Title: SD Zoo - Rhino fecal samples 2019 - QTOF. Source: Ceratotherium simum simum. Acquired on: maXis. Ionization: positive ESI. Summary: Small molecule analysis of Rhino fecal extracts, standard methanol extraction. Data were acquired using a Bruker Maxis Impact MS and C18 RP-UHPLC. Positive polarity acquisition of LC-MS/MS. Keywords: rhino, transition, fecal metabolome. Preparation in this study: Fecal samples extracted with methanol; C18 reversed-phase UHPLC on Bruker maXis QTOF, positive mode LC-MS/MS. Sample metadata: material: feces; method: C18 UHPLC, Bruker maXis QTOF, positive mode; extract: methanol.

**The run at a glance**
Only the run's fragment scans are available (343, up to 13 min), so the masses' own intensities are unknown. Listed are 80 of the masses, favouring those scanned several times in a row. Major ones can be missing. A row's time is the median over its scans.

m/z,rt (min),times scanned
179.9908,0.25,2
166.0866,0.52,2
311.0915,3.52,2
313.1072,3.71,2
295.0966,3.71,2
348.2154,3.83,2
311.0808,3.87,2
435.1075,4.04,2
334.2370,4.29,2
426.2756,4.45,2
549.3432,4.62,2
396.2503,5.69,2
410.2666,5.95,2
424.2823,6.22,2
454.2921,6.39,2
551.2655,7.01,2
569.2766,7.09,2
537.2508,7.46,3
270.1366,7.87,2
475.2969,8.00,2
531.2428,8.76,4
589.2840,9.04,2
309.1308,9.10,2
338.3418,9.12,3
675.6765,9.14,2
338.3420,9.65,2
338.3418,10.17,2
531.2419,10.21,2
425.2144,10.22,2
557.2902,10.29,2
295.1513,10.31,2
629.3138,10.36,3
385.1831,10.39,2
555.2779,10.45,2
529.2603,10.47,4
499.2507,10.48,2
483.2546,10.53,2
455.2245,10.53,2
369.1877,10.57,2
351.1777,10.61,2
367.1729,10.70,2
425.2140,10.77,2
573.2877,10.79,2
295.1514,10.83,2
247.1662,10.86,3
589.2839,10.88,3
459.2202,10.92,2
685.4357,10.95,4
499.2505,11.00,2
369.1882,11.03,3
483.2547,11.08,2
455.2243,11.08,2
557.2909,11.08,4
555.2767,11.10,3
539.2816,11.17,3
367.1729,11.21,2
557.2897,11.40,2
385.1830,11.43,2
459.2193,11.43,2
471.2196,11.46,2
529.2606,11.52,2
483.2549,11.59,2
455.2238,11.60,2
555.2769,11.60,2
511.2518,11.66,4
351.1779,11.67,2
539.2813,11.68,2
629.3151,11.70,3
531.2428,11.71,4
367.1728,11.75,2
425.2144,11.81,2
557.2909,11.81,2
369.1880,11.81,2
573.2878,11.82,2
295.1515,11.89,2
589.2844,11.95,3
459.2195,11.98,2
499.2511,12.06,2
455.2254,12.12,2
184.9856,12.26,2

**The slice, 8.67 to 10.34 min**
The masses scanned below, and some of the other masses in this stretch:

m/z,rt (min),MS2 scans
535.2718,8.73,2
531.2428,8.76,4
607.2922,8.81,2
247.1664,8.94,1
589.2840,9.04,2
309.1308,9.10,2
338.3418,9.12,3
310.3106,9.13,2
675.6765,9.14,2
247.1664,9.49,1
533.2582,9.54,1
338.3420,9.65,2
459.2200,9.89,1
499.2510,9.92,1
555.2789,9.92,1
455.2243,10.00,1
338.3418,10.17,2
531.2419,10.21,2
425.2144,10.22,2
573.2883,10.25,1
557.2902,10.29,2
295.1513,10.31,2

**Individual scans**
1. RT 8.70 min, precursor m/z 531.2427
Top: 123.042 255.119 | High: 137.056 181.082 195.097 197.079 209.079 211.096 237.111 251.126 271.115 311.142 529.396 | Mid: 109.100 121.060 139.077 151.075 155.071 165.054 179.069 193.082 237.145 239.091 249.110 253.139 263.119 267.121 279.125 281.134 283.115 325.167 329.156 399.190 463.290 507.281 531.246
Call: Tentative composition C25H39O12+. This scan alone may not settle the call.

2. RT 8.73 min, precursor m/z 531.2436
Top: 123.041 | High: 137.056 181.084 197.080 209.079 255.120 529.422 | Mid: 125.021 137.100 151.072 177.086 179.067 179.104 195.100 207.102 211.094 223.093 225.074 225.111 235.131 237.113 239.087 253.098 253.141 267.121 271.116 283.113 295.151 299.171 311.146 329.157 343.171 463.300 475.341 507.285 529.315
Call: Tentative composition C25H39O12+. This scan alone may not settle the call. Much of the strong signal is not assigned to this ion.

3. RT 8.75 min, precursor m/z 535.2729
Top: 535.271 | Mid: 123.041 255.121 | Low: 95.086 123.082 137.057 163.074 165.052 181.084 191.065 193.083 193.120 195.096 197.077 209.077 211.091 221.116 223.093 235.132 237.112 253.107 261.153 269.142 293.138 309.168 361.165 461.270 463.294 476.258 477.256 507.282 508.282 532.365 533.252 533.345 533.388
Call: Neutral losses: C2H2O3 to 461.270. Fragments with one fitting formula: 95.086 C7H11+.

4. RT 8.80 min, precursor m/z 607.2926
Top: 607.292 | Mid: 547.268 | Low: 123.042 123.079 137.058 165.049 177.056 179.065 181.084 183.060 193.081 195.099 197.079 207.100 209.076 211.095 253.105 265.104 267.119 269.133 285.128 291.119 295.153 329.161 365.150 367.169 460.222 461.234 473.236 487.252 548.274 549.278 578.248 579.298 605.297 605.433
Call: Tentative composition C36H39N4O5+. This scan alone may not settle the call. Confidence 0.64.
Fragment ions: 607.292 precursor; 579.298 C35H39N4O4+; 547.268 C34H35N4O3+; 461.234 C30H29N4O+; 460.222 C27H30N3O4+; 367.169 C26H23O2+; 365.150 C21H21N2O4+; 329.161 C17H21N4O3+; 285.128 C21H17O+; 269.133 C21H17+; 177.056 C10H9O3+

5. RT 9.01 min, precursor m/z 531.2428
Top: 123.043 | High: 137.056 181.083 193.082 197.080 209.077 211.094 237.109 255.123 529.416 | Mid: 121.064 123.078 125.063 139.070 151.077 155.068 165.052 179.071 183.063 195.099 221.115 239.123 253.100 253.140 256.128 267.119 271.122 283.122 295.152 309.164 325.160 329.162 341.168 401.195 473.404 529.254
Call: Tentative composition C25H39O12+. This scan alone may not settle the call. Much of the strong signal is not assigned to this ion.

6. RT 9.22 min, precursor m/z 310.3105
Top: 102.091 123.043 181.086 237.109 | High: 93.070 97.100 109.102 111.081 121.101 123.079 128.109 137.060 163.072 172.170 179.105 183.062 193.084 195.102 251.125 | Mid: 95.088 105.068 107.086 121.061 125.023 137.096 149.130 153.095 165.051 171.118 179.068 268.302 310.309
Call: Tentative composition C20H40NO+. Much of the strong signal is not assigned to this ion.

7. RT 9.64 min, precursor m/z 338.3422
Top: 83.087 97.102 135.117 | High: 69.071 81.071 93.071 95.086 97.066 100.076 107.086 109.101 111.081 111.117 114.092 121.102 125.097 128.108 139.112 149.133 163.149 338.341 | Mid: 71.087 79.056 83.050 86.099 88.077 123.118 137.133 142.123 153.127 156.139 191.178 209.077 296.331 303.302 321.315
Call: C22H44NO+; most likely C22H43NO as [M+H]+. No structure assigned. Confidence 0.96. Class: Fatty Acyls.
Fragment ions: 338.341 precursor; 321.315 C22H41O+; 296.331 C20H42N+; 163.149 C12H19+; 156.139 C9H18NO+; 153.127 C10H17O+; 149.133 C11H17+; 142.123 C8H16NO+; 139.112 C9H15O+; 137.133 C10H17+; 135.117 C10H15+; 128.108 C7H14NO+; 125.097 C8H13O+; 123.118 C9H15+; 121.102 C9H13+; 114.092 C6H12NO+; 111.117 C8H15+; 111.081 C7H11O+; 109.101 C8H13+; 107.086 C8H11+; 100.076 C5H10NO+; 97.102 C7H13+; 95.086 C7H11+; 93.071 C7H9+; 88.077 C4H10NO+; 83.087 C6H11+; 83.050 C5H7O+; 79.056 C6H7+; 69.071 C5H9+

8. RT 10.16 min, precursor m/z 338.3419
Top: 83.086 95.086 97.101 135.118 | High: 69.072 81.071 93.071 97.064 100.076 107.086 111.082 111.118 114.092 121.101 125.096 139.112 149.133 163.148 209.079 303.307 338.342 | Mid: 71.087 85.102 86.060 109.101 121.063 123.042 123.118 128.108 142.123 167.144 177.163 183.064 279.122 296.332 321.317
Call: C22H44NO+; most likely C22H43NO as [M+H]+. No structure assigned. Confidence 0.95. Class: Fatty Acyls.
Fragment ions: 338.342 precursor; 321.317 C22H41O+; 303.307 C22H39+; 296.332 C20H42N+; 177.163 C13H21+; 167.144 C11H19O+; 163.148 C12H19+; 149.133 C11H17+; 142.123 C8H16NO+; 139.112 C9H15O+; 135.118 C10H15+; 128.108 C7H14NO+; 125.096 C8H13O+; 123.118 C9H15+; 121.101 C9H13+; 114.092 C6H12NO+; 111.118 C8H15+; 111.082 C7H11O+; 109.101 C8H13+; 107.086 C8H11+; 100.076 C5H10NO+; 97.101 C7H13+; 97.064 C6H9O+; 95.086 C7H11+; 93.071 C7H9+; 86.060 C4H8NO+; 85.102 C6H13+; 83.086 C6H11+; 81.071 C6H9+; 71.087 C5H11+

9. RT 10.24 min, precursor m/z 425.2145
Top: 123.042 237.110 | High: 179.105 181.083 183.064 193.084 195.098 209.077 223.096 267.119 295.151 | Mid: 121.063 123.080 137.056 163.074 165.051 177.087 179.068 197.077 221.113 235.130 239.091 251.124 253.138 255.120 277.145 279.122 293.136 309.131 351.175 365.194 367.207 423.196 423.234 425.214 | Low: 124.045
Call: C20H34NaO8+; most likely C20H34O8 as [M+Na]+. No structure assigned. Confidence 0.90.
Fragment ions: 425.214 precursor; 367.207 C18H32NaO6+; 365.194 C18H30NaO6+; 309.131 C14H22NaO6+; 293.136 C14H22NaO5+; 279.122 C13H20NaO5+; 251.124 C12H20NaO4+; 179.105 C9H16NaO2+; 123.080 C8H11O+

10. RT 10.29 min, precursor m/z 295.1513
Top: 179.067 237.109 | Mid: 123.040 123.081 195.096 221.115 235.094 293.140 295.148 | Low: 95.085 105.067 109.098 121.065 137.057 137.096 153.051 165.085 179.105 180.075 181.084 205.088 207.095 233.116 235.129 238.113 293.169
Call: Tentative composition C14H24NaO5+. Confidence 0.80.
Fragment ions: 235.094 C11H16NaO4+; 221.115 C11H18NaO3+; 179.105 C9H16NaO2+; 153.051 C6H10NaO3+; 137.096 C9H13O+; 123.081 C8H11O+; 95.085 C7H11+
Chance of each structure for C14H24O5 [M+Na]+: 1,2-bis[(4S)-2,2-dimethyl-1,3-dioxolan-4-yl]but-3-en-2-ol, C=CC(O)(CC1COC(C)(C)O1)C1COC(C)(C)O1, p=16%; none of these, p=84%

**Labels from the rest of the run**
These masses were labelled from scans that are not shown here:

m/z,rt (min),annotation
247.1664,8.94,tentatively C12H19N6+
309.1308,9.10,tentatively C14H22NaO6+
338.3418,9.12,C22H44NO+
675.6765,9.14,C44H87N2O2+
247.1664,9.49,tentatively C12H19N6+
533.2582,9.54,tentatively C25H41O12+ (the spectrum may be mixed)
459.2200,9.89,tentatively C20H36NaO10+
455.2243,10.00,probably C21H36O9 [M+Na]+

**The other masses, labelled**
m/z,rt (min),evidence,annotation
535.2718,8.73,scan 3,unknown
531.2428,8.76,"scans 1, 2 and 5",tentatively C25H39O12+
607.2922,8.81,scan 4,tentatively C36H39N4O5+
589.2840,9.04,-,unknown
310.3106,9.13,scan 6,tentatively C20H40NO+ (the spectrum may be mixed)
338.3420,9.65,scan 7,probably C22H43NO [M+H]+
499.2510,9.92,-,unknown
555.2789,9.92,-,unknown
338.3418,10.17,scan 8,probably C22H43NO [M+H]+
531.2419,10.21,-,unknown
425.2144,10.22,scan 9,probably C20H34O8 [M+Na]+
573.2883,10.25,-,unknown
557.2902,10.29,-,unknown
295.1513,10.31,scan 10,tentatively C14H24NaO5+